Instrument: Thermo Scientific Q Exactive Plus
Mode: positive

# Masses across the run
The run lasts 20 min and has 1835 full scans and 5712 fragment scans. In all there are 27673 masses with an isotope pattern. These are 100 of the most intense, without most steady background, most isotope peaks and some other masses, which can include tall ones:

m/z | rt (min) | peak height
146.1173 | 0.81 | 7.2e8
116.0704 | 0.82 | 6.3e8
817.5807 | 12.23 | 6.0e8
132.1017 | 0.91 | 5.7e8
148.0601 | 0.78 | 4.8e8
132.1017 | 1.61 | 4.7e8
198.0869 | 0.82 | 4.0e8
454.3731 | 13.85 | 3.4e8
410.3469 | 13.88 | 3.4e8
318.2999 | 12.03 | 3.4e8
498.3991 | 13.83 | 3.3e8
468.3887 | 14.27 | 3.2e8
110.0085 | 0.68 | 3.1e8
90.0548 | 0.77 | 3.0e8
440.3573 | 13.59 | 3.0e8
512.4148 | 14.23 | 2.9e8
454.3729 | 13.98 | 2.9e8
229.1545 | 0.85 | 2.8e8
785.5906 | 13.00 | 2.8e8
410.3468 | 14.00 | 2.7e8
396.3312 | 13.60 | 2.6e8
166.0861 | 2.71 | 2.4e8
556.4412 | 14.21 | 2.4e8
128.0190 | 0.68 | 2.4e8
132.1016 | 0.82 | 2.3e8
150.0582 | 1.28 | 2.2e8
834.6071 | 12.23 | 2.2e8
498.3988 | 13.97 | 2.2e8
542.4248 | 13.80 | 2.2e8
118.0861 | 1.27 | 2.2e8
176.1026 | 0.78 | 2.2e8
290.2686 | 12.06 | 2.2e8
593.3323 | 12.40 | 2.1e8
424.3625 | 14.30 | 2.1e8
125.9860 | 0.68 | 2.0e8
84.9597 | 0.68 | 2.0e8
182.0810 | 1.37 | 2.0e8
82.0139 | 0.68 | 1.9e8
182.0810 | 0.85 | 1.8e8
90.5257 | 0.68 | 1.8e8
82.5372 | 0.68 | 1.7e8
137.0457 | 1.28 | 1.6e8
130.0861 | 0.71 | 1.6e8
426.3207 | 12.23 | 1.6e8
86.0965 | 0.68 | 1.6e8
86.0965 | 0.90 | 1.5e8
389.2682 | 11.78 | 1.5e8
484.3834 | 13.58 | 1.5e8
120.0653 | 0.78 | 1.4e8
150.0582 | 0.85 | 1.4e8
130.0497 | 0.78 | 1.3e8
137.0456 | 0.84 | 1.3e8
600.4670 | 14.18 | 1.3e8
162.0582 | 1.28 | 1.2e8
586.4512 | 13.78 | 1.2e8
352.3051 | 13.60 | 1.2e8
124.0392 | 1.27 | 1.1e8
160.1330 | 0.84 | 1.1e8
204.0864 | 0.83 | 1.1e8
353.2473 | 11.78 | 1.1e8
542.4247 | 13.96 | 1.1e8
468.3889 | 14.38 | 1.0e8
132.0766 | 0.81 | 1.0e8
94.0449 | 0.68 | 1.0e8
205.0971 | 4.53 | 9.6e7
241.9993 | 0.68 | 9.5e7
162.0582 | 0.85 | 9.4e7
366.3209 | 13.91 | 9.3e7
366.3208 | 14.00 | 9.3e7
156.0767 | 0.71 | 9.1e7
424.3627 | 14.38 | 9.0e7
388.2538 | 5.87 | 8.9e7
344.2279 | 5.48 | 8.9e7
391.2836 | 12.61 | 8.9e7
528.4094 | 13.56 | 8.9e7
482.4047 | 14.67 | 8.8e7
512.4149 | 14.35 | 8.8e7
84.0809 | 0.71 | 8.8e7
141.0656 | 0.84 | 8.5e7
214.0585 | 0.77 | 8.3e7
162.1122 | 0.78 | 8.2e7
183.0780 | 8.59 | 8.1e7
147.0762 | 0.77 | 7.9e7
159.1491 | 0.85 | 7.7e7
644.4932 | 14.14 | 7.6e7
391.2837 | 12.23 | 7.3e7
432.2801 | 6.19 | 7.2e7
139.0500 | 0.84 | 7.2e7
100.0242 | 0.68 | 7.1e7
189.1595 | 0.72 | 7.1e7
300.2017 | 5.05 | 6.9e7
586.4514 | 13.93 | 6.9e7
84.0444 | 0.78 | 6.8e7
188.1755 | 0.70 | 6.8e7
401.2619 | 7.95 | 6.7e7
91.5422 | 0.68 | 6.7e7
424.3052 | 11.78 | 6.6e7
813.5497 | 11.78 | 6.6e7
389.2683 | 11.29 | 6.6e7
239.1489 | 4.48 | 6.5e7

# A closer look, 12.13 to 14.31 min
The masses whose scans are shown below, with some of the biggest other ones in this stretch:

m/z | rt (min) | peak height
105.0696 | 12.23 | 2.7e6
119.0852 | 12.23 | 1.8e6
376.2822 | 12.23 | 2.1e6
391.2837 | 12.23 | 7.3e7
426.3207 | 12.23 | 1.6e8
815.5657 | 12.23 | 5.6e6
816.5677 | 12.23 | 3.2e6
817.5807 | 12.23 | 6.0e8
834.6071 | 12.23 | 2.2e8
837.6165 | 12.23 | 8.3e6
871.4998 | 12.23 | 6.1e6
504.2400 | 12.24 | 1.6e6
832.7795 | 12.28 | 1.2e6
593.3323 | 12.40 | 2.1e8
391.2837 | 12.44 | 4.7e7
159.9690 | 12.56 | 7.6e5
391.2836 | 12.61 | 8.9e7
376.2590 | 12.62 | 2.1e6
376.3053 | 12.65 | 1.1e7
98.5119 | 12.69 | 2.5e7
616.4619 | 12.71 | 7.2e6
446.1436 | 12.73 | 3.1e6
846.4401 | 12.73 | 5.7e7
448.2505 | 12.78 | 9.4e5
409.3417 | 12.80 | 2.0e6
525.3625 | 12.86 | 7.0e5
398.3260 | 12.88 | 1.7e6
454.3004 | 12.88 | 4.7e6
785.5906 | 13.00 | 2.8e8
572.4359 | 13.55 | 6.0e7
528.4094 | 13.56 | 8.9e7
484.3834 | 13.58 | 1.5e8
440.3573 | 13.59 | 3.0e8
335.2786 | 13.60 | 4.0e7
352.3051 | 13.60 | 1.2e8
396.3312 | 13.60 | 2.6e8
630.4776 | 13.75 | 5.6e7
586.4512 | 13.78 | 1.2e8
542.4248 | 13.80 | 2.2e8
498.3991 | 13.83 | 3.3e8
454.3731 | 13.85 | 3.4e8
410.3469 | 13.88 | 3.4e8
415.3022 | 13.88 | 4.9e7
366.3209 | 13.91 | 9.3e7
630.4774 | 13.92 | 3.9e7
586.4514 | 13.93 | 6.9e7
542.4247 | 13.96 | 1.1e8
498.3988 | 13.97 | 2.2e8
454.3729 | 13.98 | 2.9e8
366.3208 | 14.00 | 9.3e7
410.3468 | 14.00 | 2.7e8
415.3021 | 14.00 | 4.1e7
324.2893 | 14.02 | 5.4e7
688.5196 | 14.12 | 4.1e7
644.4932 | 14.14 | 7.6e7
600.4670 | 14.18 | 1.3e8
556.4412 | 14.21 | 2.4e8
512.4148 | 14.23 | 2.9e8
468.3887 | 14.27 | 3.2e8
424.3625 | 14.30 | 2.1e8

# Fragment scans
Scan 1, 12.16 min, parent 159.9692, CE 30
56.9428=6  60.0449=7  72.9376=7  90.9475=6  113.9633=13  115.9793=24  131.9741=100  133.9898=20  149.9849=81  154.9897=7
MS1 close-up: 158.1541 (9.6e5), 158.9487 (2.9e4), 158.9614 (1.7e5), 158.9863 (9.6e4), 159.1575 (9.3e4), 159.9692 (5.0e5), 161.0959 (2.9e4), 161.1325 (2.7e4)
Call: Reads as inorganic or metal-containing ion. Estimated probability 0.80.

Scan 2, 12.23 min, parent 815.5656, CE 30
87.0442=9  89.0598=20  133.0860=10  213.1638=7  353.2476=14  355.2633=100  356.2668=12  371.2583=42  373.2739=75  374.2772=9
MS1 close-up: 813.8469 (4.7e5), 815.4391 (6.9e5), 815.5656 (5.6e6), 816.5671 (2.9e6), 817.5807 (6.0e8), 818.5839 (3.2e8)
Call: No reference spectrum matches. No formula scored well. Low-mass fragments fit 89.0598 C4H9O2+, 87.0442 C4H7O2+. Commonly read as 89.0598 (polyethylene glycol unit), though other structures fit.

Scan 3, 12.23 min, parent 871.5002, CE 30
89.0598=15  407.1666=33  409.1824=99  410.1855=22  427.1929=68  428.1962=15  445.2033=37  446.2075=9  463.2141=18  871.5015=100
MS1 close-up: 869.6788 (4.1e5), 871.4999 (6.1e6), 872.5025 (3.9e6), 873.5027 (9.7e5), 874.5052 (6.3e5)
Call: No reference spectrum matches. No formula scored well. Low-mass fragments fit 89.0598 C4H9O2+. Commonly read as 89.0598 (polyethylene glycol unit), though other structures fit.

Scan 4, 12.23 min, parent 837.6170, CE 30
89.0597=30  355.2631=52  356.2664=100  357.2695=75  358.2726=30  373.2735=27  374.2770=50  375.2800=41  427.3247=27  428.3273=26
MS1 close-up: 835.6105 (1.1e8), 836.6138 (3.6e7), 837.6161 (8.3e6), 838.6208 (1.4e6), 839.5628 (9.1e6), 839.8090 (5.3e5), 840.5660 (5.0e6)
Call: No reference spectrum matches. No formula scored well. Low-mass fragments fit 89.0597 C4H9O2+. Commonly read as 89.0597 (polyethylene glycol unit), though other structures fit.

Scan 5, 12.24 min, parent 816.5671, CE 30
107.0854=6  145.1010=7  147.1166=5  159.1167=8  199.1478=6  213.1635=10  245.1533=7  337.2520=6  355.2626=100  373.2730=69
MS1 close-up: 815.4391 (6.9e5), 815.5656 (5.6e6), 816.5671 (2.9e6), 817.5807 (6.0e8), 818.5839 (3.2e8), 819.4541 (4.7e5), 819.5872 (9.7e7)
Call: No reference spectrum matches. No formula scored well. Low-mass fragments fit 159.1167 C12H15+, 147.1166 C11H15+, 145.1010 C11H13+, 107.0854 C8H11+.

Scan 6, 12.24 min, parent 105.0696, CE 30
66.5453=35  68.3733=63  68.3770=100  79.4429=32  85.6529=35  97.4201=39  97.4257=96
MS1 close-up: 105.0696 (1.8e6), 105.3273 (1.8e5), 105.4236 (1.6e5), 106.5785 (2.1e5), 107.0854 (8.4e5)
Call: Ion formula probably C8H9+. Possibly formed in the source. Some main peaks are unassigned, so the spectrum may be mixed.

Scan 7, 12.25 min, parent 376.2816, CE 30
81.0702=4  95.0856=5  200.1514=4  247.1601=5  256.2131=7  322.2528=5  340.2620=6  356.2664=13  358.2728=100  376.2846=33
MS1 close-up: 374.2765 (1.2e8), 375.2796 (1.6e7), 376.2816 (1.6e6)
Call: Ion formula probably C23H38NO3+. Estimated probability 0.76.
Fragment ions:
376.2846 = C23H38NO3+ (precursor)
358.2728 = C23H36NO2+ (H2O lost)
322.2528 = C23H32N+ (3 H2O lost)
95.0856 = C7H11+
81.0702 = C6H9+

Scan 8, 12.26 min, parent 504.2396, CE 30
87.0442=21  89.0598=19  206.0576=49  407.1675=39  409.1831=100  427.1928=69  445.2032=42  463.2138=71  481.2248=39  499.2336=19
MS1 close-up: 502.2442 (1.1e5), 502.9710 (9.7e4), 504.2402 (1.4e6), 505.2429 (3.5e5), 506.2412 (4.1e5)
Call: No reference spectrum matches. Ranked ion formulas (unconfirmed): C18H38N3O13+, score 0.38. Low-mass fragments fit 89.0598 C4H9O2+, 87.0442 C4H7O2+. Commonly read as 89.0598 (polyethylene glycol unit), though other structures fit.

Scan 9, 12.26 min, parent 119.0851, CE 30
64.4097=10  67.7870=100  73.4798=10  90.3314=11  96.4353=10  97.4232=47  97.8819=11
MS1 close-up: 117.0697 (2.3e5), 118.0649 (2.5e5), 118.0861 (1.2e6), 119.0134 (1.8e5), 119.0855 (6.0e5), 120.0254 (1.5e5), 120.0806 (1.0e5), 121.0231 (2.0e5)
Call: Ion formula probably C9H11+. Possibly formed in the source. Some main peaks are unassigned, so the spectrum may be mixed.

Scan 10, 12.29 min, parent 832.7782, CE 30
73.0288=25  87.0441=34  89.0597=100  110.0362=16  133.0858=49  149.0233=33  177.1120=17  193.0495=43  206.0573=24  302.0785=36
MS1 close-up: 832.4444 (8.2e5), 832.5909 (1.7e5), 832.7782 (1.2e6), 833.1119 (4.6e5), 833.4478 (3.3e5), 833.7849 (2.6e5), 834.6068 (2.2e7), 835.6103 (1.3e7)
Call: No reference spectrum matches. No formula scored well. Low-mass fragments fit 89.0597 C4H9O2+, 87.0441 C4H7O2+, 73.0288 C3H5O2+. Commonly read as 89.0597 (polyethylene glycol unit), though other structures fit. The spectrum may be mixed.

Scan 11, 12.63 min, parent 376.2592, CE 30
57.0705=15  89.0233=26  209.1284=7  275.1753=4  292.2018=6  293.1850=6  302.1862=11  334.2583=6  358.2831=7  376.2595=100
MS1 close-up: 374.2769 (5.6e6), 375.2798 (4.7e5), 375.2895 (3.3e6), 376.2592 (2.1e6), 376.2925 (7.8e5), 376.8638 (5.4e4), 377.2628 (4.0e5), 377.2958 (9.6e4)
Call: C21H34N3O3+; most likely C21H33N3O3 as [M+H]+. No structure assigned. Estimated probability 0.75.
Fragment ions:
376.2595 = C21H34N3O3+ (precursor)
302.1862 = C17H24N3O2+ (C4H10O lost)
293.1850 = C16H25N2O3+ (C5H9N lost)
292.2018 = C16H26N3O2+ (C5H8O lost)
275.1753 = C16H23N2O2+
209.1284 = C11H17N2O2+
89.0233 = C3H5O3+
57.0705 = C4H9+
Candidates for C21H33N3O3 [M+H]+, with the chance of each:
CC(C)(C)C(=O)Nc1cc(NC(=O)C(C)(C)C)cc(NC(=O)C(C)(C)C)c1: 0.40
CC(C)(C)C(=O)Nc1cccc(NC(=O)C(C)(C)C)c1NC(=O)C(C)(C)C: 0.09
CC(C)(C)C(=O)Nc1ccc(NC(=O)C(C)(C)C)c(NC(=O)C(C)(C)C)c1: 0.06
CC(C)CC(=O)Nc1cc(NC(=O)C(C)(C)C)cc(NC(=O)C(C)(C)C)c1: 0.03
something else: 0.42

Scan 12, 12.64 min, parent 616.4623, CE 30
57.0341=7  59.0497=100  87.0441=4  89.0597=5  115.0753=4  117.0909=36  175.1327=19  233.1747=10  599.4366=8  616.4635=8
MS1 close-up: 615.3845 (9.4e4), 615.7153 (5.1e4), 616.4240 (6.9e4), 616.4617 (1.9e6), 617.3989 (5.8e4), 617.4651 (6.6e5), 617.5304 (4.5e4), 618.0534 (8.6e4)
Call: [M+NH4]+ of C30H62O11, probably PPG (10), CC(O)COC(C)COC(C)COC(C)COC(C)COC(C)COC(C)COC(C)COC(C)COC(C)CO. Estimated probability 0.80. Likely class: Organooxygen compounds.
Fragment ions:
616.4635 = C30H66NO11+ (precursor)
599.4366 = C30H63O11+ (NH3 lost)
233.1747 = C12H25O4+
175.1327 = C9H19O3+
117.0909 = C6H13O2+
115.0753 = C6H11O2+
89.0597 = C4H9O2+ from *COC(C)CO
87.0441 = C4H7O2+
59.0497 = C3H7O+
57.0341 = C3H5O+
Candidates for C30H62O11 [M+NH4]+, with the chance of each:
PPG (10), CC(O)COC(C)COC(C)COC(C)COC(C)COC(C)COC(C)COC(C)COC(C)COC(C)CO: 0.80
CC(O)COC(C)COC(C)COC(C)COC(C)COCC(C)OCC(C)OCC(C)OCC(C)OCC(C)O: 0.06
something else: 0.14

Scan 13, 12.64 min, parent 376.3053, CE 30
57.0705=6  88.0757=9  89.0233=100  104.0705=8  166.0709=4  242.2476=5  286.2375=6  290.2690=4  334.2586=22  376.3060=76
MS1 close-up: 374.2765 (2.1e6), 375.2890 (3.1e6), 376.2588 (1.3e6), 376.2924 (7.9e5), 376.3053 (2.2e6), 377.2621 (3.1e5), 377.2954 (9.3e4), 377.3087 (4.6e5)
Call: Ion formula probably C20H42NO5+. Another ion of the same compound would help confirm this. Estimated probability 0.86.
Fragment ions:
376.3060 = C20H42NO5+ (precursor)
334.2586 = C17H36NO5+ (C3H6 lost)
290.2690 = C16H36NO3+ (C4H6O2 lost)
286.2375 = C16H32NO3+ (C4H10O2 lost)
242.2476 = C15H32NO+
104.0705 = C4H10NO2+
89.0233 = C3H5O3+
88.0757 = C4H10NO+
57.0705 = C4H9+

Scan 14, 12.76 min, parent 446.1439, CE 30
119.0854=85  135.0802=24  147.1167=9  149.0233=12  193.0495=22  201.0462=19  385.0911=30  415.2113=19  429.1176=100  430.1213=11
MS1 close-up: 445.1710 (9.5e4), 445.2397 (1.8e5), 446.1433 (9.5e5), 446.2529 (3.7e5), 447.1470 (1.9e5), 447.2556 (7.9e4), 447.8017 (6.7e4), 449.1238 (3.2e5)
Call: Ion formula probably C22H24NO9+. Another ion of the same compound would help confirm this. Estimated probability 0.87.
Fragment ions:
429.1176 = C22H21O9+ (NH3 lost)
385.0911 = C20H17O8+ (C2H7NO lost)
193.0495 = C10H9O4+
149.0233 = C8H5O3+
147.1167 = C11H15+
135.0802 = C9H11O+
119.0854 = C9H11+

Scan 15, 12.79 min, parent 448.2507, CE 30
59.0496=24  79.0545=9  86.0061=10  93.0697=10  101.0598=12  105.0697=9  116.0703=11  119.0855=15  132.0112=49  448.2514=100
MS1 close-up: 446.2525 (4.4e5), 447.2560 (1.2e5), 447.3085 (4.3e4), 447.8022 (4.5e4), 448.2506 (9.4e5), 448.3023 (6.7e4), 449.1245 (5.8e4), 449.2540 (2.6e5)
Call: Formula only (level 4): C25H37NO4S, [M+H]+.
Fragment ions:
448.2514 = C25H38NO4S+ (precursor)
132.0112 = C4H6NO2S+
119.0855 = C9H11+
116.0703 = C5H10NO2+
105.0697 = C8H9+
101.0598 = C5H9O2+
93.0697 = C7H9+
86.0061 = C3H4NS+
79.0545 = C6H7+
59.0496 = C3H7O+

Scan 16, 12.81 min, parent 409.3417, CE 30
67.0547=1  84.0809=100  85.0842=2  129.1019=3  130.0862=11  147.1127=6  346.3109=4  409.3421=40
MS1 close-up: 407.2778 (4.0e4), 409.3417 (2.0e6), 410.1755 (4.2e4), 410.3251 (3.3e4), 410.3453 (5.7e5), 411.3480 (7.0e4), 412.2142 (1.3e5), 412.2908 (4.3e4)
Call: C24H45N2O3+; most likely C24H44N2O3 as [M+H]+. No structure assigned. Estimated probability 0.99. Likely class: Carboxylic acids and derivatives.
Fragment ions:
409.3421 = C24H45N2O3+ (precursor)
346.3109 = C23H40NO+ (CH5NO2 lost)
147.1127 = C6H15N2O2+
130.0862 = C6H12NO2+
84.0809 = C5H10N+

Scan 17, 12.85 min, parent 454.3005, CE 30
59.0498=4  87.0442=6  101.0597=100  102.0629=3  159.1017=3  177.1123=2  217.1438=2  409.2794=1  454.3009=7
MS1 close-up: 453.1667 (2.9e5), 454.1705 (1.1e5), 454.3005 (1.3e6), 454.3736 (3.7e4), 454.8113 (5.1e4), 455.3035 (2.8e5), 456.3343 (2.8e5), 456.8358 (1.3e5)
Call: Ion C21H44NO9+; neutral C21H40O9, RDBE 2; structure open.
Fragment ions:
454.3009 = C21H44NO9+ (precursor)
101.0597 = C5H9O2+
87.0442 = C4H7O2+
59.0498 = C3H7O+

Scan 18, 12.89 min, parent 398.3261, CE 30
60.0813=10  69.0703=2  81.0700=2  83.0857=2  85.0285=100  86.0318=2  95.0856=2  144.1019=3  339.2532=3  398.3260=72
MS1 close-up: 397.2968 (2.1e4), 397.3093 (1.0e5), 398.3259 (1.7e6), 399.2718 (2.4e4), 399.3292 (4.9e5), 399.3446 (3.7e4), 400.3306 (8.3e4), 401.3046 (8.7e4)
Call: Composition C23H44NO4+; not identified further. Estimated probability 1.00. Likely class: Fatty Acyls.
Fragment ions:
398.3260 = C23H44NO4+ (precursor)
85.0285 = C4H5O2+
60.0813 = C3H10N+

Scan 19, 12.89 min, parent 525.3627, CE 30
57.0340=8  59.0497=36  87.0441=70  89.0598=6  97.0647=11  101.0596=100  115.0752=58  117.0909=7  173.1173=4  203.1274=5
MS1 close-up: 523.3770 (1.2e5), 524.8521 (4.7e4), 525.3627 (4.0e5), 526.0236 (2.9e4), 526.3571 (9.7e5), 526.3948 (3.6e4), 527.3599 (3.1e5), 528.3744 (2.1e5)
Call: Composition C26H53O10+; not identified further. Estimated probability 0.92. Likely class: Carboxylic acids and derivatives.
Fragment ions:
203.1274 = C10H19O4+
117.0909 = C6H13O2+
115.0752 = C6H11O2+
101.0596 = C5H9O2+
97.0647 = C6H9O+
89.0598 = C4H9O2+
87.0441 = C4H7O2+
59.0497 = C3H7O+
57.0340 = C3H5O+
Candidates for C26H52O10 [M+H]+, with the chance of each:
CC(=O)OCCCOCCCOCCCOCCCOCCCOCCCOCCCOCCCO: 0.14
something else: 0.86

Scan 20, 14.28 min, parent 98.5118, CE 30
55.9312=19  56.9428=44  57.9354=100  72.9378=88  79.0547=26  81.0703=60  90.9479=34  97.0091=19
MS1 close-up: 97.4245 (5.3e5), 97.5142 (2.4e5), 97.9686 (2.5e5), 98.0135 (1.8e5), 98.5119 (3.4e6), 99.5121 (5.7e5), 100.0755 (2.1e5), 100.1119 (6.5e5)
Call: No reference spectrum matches. No formula scored well.

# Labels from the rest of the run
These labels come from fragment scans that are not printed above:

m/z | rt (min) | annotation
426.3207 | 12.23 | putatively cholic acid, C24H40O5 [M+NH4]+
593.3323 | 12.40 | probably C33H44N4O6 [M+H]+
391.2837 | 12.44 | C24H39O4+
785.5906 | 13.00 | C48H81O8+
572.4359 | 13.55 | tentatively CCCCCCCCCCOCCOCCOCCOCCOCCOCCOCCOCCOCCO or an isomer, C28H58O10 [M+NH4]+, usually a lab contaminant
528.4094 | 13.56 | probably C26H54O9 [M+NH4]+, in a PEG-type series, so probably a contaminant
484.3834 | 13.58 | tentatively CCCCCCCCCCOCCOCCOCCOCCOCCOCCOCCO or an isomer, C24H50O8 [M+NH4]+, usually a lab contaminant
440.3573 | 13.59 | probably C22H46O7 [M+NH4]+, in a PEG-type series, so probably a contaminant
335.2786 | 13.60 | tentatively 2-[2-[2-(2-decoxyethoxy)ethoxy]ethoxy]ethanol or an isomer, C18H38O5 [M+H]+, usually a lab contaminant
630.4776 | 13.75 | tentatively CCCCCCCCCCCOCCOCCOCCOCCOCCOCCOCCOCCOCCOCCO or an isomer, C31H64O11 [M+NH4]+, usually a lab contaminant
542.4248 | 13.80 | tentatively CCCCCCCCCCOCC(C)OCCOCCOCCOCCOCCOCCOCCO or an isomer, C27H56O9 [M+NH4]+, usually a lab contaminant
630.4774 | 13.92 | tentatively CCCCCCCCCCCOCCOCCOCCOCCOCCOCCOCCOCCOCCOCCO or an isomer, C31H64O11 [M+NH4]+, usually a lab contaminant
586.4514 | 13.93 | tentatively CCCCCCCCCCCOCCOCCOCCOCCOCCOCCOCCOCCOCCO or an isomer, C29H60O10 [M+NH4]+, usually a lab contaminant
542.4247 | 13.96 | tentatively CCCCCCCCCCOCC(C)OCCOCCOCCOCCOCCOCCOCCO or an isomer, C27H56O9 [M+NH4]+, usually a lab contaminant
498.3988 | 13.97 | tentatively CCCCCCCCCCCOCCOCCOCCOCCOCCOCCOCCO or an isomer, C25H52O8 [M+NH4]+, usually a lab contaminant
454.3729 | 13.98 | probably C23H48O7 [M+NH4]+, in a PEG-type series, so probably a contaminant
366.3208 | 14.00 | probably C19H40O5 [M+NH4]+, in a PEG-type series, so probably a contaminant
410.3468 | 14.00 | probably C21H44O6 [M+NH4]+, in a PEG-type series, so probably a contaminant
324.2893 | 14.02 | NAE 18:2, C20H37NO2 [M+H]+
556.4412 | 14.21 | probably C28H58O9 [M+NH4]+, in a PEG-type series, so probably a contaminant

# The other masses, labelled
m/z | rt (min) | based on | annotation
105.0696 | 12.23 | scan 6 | tentatively C8H9+ (the spectrum may be mixed)
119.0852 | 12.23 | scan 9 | tentatively C9H11+ (the spectrum may be mixed)
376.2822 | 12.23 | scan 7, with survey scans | probably an isotope peak of 373.2733, and not the ion that its scan alone suggests
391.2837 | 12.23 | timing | probably [M+H-H2O]+ of the molecule that gives 426.3207 (putatively cholic acid)
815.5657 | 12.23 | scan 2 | unknown
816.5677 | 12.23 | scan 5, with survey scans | probably an isotope peak of 815.5657
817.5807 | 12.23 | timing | probably [2M+H]+ of the molecule that gives 426.3207 (putatively cholic acid)
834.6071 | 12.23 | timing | probably [2M+NH4]+ of the molecule that gives 426.3207 (putatively cholic acid)
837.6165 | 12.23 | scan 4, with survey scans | probably an isotope peak of 834.6071
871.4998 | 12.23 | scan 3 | unknown
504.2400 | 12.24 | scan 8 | unknown
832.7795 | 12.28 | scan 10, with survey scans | probably an isotope peak of 832.4479
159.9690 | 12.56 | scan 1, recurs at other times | probably an inorganic or metal-containing ion (perhaps background, or a peak's tail)
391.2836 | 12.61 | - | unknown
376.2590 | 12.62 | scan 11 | probably C21H33N3O3 [M+H]+
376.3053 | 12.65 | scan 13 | tentatively C20H42NO5+
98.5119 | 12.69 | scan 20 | unknown
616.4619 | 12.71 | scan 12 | likely PPG (10), C30H62O11 [M+NH4]+, usually a lab contaminant
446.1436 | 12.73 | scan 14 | tentatively C22H24NO9+
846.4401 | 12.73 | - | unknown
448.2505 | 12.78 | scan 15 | probably C25H37NO4S [M+H]+
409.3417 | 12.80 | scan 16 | probably C24H44N2O3 [M+H]+
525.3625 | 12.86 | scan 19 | C26H53O10+
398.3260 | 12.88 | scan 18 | C23H44NO4+
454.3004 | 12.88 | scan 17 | C21H44NO9+
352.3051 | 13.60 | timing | probably [M+NH4]+ of the molecule that gives 335.2786 (C18H38O5), usually a lab contaminant
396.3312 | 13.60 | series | likely an ethoxylated polymer, in a series 44.026 Da apart in neutral mass
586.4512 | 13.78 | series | likely an ethoxylated polymer, in a series 44.026 Da apart in neutral mass
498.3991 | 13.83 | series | likely an ethoxylated polymer, in a series 44.026 Da apart in neutral mass
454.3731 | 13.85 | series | likely an ethoxylated polymer, in a series 44.026 Da apart in neutral mass
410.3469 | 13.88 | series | likely an ethoxylated polymer, in a series 44.026 Da apart in neutral mass
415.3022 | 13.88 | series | likely an ethoxylated polymer, in a series 44.026 Da apart in neutral mass
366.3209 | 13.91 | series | likely an ethoxylated polymer, in a series 44.026 Da apart in neutral mass
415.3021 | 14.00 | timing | probably [M+Na]+ of the molecule that gives 410.3468 (C21H44O6), in a PEG-type series, so probably a contaminant
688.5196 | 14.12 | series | likely an ethoxylated polymer, in a series 44.026 Da apart in neutral mass
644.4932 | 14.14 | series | likely an ethoxylated polymer, in a series 44.026 Da apart in neutral mass
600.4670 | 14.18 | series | likely an ethoxylated polymer, in a series 44.026 Da apart in neutral mass
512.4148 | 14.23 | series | likely an ethoxylated polymer, in a series 44.026 Da apart in neutral mass
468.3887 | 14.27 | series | likely an ethoxylated polymer, in a series 44.026 Da apart in neutral mass
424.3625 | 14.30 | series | likely an ethoxylated polymer, in a series 44.026 Da apart in neutral mass

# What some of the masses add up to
- At 12.23 min, 4 masses probably come from one molecule, putatively cholic acid (C24H40O5): 426.3207 [M+NH4]+, 391.2837 [M+H-H2O]+, 817.5807 [2M+H]+ and 834.6071 [2M+NH4]+.
- At 13.60 min, 2 masses probably come from one molecule, tentatively 2-[2-[2-(2-decoxyethoxy)ethoxy]ethoxy]ethanol or an isomer (C18H38O5), usually a lab contaminant: 335.2786 [M+H]+ and 352.3051 [M+NH4]+.
- At 14.00 min, 2 masses probably come from one molecule, C21H44O6, in a PEG-type series, so probably a contaminant: 410.3468 [M+NH4]+ and 415.3021 [M+Na]+.